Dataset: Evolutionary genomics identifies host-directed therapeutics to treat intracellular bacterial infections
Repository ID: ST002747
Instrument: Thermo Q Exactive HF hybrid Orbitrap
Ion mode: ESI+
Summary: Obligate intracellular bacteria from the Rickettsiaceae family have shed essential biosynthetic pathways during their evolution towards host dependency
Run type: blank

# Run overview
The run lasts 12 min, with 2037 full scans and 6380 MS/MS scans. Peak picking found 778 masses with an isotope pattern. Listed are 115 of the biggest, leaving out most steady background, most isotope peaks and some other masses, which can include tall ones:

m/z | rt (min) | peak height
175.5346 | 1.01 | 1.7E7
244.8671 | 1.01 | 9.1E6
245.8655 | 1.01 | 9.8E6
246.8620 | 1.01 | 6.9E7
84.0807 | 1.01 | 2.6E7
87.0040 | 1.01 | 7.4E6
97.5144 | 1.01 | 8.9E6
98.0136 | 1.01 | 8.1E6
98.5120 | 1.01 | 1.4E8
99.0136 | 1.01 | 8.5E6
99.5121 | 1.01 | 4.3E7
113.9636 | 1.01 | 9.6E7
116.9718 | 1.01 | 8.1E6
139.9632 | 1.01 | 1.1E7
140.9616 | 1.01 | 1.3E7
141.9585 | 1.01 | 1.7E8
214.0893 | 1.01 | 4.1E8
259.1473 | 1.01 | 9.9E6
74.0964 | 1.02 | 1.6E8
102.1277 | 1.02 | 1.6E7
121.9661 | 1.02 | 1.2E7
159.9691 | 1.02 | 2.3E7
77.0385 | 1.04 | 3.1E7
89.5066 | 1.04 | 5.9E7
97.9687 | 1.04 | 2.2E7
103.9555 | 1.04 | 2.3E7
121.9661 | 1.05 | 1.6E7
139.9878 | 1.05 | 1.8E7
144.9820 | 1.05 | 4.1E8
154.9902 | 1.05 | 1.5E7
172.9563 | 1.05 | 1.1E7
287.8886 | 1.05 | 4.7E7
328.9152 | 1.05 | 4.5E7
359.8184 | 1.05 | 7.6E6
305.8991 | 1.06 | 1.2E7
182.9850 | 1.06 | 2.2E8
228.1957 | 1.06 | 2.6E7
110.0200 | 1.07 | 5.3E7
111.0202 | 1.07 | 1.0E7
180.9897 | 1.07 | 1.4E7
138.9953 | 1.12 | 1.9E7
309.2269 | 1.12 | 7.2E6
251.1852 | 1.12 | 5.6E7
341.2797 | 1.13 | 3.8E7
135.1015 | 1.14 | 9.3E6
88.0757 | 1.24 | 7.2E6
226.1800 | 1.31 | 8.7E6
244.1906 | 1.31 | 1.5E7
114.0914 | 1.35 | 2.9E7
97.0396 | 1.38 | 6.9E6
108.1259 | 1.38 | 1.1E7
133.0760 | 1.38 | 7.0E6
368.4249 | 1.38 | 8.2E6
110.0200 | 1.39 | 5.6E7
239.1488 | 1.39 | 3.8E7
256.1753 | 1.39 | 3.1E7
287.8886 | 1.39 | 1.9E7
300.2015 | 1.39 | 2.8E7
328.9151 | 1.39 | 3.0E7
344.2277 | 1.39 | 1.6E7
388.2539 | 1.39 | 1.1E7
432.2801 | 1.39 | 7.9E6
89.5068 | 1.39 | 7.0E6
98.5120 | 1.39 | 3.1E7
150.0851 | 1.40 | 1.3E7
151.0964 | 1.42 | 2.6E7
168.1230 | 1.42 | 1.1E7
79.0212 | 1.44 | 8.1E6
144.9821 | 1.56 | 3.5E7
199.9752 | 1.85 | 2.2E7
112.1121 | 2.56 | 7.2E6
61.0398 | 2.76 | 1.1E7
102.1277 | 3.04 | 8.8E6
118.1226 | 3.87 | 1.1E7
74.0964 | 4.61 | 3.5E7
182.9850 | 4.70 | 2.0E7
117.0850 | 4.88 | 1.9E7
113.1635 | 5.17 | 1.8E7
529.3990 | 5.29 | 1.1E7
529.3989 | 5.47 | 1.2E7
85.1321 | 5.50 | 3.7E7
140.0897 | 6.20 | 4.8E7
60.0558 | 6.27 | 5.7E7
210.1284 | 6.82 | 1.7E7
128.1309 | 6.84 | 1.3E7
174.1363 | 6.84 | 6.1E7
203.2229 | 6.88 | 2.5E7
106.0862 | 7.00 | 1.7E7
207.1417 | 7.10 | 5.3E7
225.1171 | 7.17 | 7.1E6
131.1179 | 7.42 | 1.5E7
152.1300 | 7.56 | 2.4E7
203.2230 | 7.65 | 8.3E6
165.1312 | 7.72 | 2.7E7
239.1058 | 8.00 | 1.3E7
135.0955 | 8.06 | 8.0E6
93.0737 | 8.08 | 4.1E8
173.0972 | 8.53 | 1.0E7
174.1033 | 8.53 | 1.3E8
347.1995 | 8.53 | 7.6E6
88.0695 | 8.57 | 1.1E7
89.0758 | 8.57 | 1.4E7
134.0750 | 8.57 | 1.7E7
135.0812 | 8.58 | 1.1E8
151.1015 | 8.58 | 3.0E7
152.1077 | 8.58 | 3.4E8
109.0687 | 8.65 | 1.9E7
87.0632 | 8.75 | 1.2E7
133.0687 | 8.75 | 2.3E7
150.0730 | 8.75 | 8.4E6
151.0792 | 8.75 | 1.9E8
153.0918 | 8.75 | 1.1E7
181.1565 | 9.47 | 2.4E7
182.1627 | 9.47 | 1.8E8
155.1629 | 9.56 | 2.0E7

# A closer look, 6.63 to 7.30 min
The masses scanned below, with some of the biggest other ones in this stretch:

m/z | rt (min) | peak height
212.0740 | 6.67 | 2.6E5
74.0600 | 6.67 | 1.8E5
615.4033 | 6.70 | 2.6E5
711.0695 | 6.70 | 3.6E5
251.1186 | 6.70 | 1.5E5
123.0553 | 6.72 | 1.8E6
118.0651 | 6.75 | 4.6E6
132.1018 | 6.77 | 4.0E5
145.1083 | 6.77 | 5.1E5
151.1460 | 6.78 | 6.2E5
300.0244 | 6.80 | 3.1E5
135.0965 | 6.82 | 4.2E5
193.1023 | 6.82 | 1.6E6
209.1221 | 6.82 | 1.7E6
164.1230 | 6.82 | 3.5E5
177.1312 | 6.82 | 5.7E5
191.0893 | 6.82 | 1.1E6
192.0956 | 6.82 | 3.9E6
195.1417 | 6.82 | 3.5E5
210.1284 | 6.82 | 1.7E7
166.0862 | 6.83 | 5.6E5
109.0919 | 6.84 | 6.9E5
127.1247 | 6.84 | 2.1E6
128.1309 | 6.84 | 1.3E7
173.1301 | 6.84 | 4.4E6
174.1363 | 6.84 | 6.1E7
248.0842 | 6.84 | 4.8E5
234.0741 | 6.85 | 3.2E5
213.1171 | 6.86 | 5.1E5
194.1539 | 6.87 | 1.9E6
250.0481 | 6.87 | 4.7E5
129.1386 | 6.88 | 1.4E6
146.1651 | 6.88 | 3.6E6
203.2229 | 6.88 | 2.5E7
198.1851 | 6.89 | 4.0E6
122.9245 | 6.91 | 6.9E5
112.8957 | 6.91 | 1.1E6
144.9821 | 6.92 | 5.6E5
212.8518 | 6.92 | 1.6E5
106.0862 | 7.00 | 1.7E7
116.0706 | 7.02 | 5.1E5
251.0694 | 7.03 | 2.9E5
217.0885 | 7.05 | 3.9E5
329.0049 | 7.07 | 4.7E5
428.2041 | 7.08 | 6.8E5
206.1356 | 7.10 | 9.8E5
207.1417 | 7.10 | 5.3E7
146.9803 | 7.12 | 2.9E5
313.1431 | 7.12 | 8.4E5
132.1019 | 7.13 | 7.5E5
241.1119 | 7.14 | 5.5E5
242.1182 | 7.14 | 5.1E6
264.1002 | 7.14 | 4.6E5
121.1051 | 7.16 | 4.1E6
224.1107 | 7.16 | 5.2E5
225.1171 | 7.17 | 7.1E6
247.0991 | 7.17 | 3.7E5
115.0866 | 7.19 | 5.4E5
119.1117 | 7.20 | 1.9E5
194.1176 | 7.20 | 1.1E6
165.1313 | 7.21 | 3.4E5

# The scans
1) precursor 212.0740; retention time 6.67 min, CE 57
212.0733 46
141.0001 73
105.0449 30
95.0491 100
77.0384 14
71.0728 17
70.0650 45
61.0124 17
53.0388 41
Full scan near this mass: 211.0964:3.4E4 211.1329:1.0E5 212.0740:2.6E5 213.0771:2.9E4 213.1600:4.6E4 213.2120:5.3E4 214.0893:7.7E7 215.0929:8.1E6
Likely 1-(benzenesulfonyl)pyrrolidine, O=S(=O)(c1ccccc1)N1CCCC1 (C10H13NO2S, [M+H]+). Class: Benzene and substituted derivatives.
Chance of each structure for C10H13NO2S [M+H]+:
  0.76 1-(benzenesulfonyl)pyrrolidine, O=S(=O)(c1ccccc1)N1CCCC1
  0.24 something else
Peak assignments:
  53.0388 C4H5+
  70.0650 C4H8N+ pyrrolinium (proline/pyrrolidine immonium)
  77.0384 C6H5+ phenyl
  95.0491 C6H7O+
  141.0001 C6H5O2S+ (piece *S(=O)(=O)c1ccccc1)
  212.0733 C10H14NO2S+ precursor

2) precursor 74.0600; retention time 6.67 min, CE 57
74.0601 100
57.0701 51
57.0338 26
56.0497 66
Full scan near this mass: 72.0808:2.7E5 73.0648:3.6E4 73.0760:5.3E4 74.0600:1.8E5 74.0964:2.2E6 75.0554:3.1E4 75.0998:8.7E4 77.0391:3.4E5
Tentatively Aminoacetone, CC(=O)CN (C3H7NO, [M+H]+). The spectrum may be mixed.
Chance of each structure for C3H7NO [M+H]+:
  0.50 Aminoacetone, CC(=O)CN
  0.50 something else
Peak assignments:
  56.0497 C3H6N+
  57.0338 C3H5O+
  74.0601 C3H8NO+ precursor

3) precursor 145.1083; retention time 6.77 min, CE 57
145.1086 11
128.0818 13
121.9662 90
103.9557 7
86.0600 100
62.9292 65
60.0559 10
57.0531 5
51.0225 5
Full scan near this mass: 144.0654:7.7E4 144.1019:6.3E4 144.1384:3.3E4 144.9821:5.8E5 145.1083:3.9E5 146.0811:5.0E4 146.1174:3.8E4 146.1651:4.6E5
Tentatively 4-guanidinobutanamide, NC(=O)CCCN=C(N)N (C5H12N4O, [M+H]+). Some main peaks are unassigned, so the spectrum may be mixed. The spectrum may be mixed.

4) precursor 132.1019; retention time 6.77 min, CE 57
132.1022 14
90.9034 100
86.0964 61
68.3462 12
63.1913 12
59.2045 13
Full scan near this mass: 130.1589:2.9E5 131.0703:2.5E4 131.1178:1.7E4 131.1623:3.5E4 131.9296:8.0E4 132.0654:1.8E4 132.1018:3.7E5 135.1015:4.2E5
Ion formula C6H14NO2+; adduct and structure open. This scan alone may not settle the call. Some main peaks are unassigned, so the spectrum may be mixed.

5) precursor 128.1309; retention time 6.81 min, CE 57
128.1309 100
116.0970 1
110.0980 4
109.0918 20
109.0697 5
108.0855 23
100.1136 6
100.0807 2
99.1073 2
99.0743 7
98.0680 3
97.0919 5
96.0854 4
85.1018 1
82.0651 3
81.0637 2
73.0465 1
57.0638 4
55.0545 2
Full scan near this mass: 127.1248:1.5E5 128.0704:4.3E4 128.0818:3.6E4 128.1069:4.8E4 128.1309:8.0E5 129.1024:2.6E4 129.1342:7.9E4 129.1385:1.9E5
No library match. Formula: undetermined. Small ions: 55.0545 C4H7+.

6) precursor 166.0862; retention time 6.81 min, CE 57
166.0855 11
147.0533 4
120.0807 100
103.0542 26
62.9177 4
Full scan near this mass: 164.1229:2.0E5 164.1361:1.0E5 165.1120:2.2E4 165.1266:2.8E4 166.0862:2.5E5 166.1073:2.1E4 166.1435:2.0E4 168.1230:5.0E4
Ion C9H12NO2+, likely [M+H]+ of C9H11NO2; structure open.
Chance of each structure for C9H11NO2 [M+H]+:
  0.34 Phenylalanine, NC(Cc1ccccc1)C(=O)O
  0.03 Atrolactamide, CC(O)(C(N)=O)c1ccccc1
  0.63 something else
Peak assignments:
  103.0542 C8H7+
  120.0807 C8H10N+
  166.0855 C9H12NO2+ precursor

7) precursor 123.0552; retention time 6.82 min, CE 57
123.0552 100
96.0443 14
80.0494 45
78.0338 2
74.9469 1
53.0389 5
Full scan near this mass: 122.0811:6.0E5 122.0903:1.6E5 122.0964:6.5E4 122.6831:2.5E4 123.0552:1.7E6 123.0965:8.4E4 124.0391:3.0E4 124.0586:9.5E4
Likely Nicotinamide, NC(=O)c1cccnc1 (C6H6N2O, [M+H]+). Class: Pyridines and derivatives.
Chance of each structure for C6H6N2O [M+H]+:
  0.88 Nicotinamide, NC(=O)c1cccnc1
  0.12 something else
Peak assignments:
  53.0389 C4H5+
  78.0338 C5H4N+
  80.0494 C5H6N+
  96.0443 C5H6NO+
  123.0552 C6H7N2O+ precursor

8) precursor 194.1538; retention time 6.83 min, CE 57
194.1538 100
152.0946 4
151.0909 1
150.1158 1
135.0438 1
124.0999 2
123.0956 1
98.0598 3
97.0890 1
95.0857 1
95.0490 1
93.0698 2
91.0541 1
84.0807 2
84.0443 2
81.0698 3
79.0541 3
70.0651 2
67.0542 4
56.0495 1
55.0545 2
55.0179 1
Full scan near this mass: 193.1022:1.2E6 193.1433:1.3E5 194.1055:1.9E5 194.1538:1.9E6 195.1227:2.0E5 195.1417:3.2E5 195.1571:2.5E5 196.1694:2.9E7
Ion formula probably C12H20NO+.
Peak assignments:
  55.0179 C3H3O+
  55.0545 C4H7+
  56.0495 C3H6N+
  67.0542 C5H7+
  70.0651 C4H8N+
  79.0541 C6H7+
  81.0698 C6H9+
  84.0443 C4H6NO+
  84.0807 C5H10N+
  91.0541 C7H7+
  93.0698 C7H9+
  95.0490 C6H7O+
  95.0857 C7H11+
  98.0598 C5H8NO+
  194.1538 C12H20NO+ precursor

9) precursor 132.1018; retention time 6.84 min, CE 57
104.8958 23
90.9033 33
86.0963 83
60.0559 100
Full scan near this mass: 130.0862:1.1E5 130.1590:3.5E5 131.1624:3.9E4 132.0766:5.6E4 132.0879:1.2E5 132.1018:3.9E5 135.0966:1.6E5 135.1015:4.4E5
Ion C6H14NO2+, likely [M+H]+ of C6H13NO2; structure open.

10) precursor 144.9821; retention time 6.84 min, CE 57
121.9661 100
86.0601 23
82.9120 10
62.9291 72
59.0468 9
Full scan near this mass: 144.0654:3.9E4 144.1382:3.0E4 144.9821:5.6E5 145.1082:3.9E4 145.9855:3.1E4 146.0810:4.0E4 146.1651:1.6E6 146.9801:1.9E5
Likely inorganic or metal-containing ion.

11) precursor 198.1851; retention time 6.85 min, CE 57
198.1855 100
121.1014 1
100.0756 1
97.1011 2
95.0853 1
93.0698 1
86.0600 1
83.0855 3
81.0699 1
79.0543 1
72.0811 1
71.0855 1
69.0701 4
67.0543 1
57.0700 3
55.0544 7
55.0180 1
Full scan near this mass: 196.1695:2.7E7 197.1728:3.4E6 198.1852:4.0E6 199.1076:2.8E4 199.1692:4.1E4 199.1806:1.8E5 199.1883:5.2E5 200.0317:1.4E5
Ion formula C12H24NO+; adduct and structure open.
Chance of each structure:
  0.29 Azacyclotridecan-2-one, O=C1CCCCCCCCCCCN1 as [M+H]+
  0.03 5-aminododecanoic acid, CCCCCCCC(N)CCCC(=O)O as [M+H-H2O]+
  0.68 something else
Peak assignments:
  55.0180 C3H3O+
  55.0544 C4H7+
  57.0700 C4H9+
  67.0543 C5H7+
  69.0701 C5H9+
  71.0855 C5H11+
  72.0811 C4H10N+
  79.0543 C6H7+
  81.0699 C6H9+
  83.0855 C6H11+
  86.0600 C4H8NO+
  93.0698 C7H9+
  95.0853 C7H11+
  97.1011 C7H13+
  100.0756 C5H10NO+
  121.1014 C9H13+
  198.1855 C12H24NO+ precursor

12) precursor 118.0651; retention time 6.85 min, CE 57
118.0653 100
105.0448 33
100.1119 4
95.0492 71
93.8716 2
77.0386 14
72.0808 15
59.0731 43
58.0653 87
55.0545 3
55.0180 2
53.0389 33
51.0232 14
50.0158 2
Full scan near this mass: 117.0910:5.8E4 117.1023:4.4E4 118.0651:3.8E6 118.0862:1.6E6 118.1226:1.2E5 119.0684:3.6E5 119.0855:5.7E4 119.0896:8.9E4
Ion formula C8H8N+; adduct and structure open.

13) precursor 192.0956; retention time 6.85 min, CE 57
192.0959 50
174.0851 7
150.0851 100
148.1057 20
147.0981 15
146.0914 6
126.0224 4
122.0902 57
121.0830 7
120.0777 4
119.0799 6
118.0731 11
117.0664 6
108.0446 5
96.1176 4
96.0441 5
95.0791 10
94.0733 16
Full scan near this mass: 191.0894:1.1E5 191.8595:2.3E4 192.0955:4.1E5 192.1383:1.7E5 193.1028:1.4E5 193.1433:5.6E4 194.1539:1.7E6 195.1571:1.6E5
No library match. Formula: undetermined. Neutral losses: C2H2O to 150.0851, CO2 to 148.1057.

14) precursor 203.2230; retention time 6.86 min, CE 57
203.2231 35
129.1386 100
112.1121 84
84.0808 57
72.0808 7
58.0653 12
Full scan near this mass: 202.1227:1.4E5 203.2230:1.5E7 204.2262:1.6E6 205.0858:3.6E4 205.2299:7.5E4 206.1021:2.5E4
Level 2: Spermine | C10H26N4 | [M+H]+ | NCCCNCCCCNCCCN.
Peak assignments:
  58.0653 C3H8N+
  72.0808 C4H10N+
  84.0808 C5H10N+
  129.1386 C7H17N2+ (piece *CCCCNCCCN)
  203.2231 C10H27N4+ precursor

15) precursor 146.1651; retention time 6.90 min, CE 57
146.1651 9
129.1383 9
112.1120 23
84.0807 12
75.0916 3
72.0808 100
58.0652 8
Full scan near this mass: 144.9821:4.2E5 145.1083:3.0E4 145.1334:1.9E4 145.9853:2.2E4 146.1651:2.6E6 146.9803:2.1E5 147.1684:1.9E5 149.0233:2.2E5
[M+H]+ of spermidine (C7H19N3); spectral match. C(CN)CCNCCCN.
Peak assignments:
  58.0652 C3H8N+
  72.0808 C4H10N+ (piece *CCCCN)
  75.0916 C3H11N2+
  129.1383 C7H17N2+
  146.1651 C7H20N3+ precursor

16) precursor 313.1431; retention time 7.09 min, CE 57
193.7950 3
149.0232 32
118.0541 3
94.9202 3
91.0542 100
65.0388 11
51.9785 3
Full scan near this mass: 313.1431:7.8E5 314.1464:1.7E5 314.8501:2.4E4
Ion formula C19H21O4+; adduct and structure open.
Peak assignments:
  65.0388 C5H5+
  91.0542 C7H7+
  149.0232 C8H5O3+

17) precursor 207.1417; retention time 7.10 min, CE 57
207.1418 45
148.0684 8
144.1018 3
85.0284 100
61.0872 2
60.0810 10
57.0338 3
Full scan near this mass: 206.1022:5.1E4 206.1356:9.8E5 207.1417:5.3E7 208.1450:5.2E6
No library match. Candidate ion formulas, none certain: C10H23O2S+, score 0.19.

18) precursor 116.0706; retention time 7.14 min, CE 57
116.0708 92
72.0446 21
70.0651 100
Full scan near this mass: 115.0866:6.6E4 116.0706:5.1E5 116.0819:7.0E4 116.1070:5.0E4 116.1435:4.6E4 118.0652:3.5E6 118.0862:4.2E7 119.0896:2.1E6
Ion C5H10NO2+, likely [M+H]+ of C5H9NO2; structure open. Class: Carboxylic acids and derivatives. This scan alone may not settle the call.
Chance of each structure for C5H9NO2 [M+H]+:
  0.31 Proline, O=C(O)C1CCCN1
  0.69 something else
Peak assignments:
  70.0651 C4H8N+
  72.0446 C3H6NO+
  116.0708 C5H10NO2+ precursor

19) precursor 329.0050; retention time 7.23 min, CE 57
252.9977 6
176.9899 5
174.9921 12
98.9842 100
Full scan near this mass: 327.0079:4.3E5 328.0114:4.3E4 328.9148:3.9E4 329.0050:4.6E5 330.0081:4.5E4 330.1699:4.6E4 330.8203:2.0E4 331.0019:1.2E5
Ion formula probably C9H19Cl3O4P+. What was isolated is the M+2 isotope of that ion.

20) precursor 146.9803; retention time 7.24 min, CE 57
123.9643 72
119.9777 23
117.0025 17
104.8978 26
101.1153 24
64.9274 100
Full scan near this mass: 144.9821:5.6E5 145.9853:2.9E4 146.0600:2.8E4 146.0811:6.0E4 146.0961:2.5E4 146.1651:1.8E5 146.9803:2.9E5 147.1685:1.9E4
Likely inorganic or metal-containing ion.

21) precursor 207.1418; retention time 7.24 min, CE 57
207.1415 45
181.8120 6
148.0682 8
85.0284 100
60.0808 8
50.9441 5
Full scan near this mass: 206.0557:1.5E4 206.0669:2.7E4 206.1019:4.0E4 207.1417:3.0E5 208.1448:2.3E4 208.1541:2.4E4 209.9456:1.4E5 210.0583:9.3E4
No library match. Formula: undetermined.

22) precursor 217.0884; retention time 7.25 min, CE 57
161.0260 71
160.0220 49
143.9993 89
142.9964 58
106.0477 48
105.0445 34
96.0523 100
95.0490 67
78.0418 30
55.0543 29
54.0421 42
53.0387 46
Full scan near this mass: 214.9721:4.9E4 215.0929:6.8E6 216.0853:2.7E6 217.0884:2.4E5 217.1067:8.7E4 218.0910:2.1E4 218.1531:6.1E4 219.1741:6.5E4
Probably not a sample metabolite as such: magnesium adduct ion, MgC4H16N3O4Na+.

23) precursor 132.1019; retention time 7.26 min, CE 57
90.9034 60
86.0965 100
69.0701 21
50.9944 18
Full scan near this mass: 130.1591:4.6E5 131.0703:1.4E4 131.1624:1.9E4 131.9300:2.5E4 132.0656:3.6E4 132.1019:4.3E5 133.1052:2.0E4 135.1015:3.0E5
Ion C6H14NO2+, likely [M+H]+ of C6H13NO2; structure open. Class: Carboxylic acids and derivatives.
Chance of each structure for C6H13NO2 [M+H]+:
  0.27 Isoleucine, CCC(C)C(N)C(=O)O
  0.06 Norleucine, CCCCC(N)C(=O)O
  0.05 Leucine, CC(C)CC(N)C(=O)O
  0.62 something else
Peak assignments:
  69.0701 C5H9+
  86.0965 C5H12N+

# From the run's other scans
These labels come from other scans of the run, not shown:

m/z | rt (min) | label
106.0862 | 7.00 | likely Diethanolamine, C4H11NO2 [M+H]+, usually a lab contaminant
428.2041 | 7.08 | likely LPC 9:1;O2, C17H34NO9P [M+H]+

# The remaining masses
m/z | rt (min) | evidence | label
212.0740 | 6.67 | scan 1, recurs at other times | likely 1-(benzenesulfonyl)pyrrolidine, C10H13NO2S [M+H]+ (perhaps background, or a peak's tail)
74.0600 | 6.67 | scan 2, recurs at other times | tentatively Aminoacetone, C3H7NO [M+H]+ (the spectrum may be mixed) (perhaps background, or a peak's tail)
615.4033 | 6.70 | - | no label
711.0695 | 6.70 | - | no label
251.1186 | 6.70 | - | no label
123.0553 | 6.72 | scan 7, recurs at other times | likely Nicotinamide, C6H6N2O [M+H]+ (perhaps background, or a peak's tail)
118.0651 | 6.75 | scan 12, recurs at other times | probably C8H8N+ (perhaps background, or a peak's tail)
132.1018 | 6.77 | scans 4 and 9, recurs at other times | probably C6H13NO2 [M+H]+ (perhaps background, or a peak's tail)
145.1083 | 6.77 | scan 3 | tentatively 4-guanidinobutanamide, C5H12N4O [M+H]+ (the spectrum may be mixed)
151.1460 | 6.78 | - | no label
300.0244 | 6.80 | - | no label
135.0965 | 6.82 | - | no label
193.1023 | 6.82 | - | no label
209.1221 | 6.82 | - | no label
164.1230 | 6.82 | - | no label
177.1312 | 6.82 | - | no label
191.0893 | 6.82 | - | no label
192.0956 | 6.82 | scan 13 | no label
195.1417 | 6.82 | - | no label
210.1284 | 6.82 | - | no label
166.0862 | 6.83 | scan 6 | probably C9H11NO2 [M+H]+
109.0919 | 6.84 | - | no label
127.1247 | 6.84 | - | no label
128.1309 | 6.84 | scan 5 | no label
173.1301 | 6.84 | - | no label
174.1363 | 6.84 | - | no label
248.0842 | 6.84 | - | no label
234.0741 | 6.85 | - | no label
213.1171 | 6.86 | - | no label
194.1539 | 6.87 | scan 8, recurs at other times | tentatively C12H20NO+ (perhaps background, or a peak's tail)
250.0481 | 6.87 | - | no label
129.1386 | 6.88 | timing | probably an in-source fragment of the molecule that gives 203.2229 (putatively Spermine)
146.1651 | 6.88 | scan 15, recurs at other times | putatively spermidine, C7H19N3 [M+H]+ (perhaps background, or a peak's tail)
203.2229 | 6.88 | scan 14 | putatively Spermine, C10H26N4 [M+H]+
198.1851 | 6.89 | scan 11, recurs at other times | C12H24NO+ (perhaps background, or a peak's tail)
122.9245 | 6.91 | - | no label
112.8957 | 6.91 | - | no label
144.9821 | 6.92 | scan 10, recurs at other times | probably an inorganic or metal-containing ion (perhaps background, or a peak's tail)
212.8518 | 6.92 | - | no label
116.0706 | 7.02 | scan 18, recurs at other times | probably C5H9NO2 [M+H]+ (perhaps background, or a peak's tail)
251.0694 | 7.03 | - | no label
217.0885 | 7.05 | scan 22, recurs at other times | probably a magnesium adduct ion (perhaps background, or a peak's tail)
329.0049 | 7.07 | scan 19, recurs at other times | perhaps an isotope peak of C9H19Cl3O4P+ (perhaps background, or a peak's tail)
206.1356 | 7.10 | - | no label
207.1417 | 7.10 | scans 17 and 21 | no label
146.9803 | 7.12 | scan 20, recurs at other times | probably an inorganic or metal-containing ion (perhaps background, or a peak's tail)
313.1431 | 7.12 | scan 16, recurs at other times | C19H21O4+ (perhaps background, or a peak's tail)
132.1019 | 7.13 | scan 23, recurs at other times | probably C6H13NO2 [M+H]+ (perhaps background, or a peak's tail)
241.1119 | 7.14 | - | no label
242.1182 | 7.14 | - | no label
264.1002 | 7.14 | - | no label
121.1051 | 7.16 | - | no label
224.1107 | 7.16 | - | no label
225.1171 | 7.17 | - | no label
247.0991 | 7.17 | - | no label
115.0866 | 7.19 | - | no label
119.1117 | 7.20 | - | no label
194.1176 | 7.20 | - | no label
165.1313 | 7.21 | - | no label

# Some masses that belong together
- At 6.88 min, 2 masses probably come from one molecule, putatively Spermine (C10H26N4): 203.2229 [M+H]+ and 129.1386 fragment.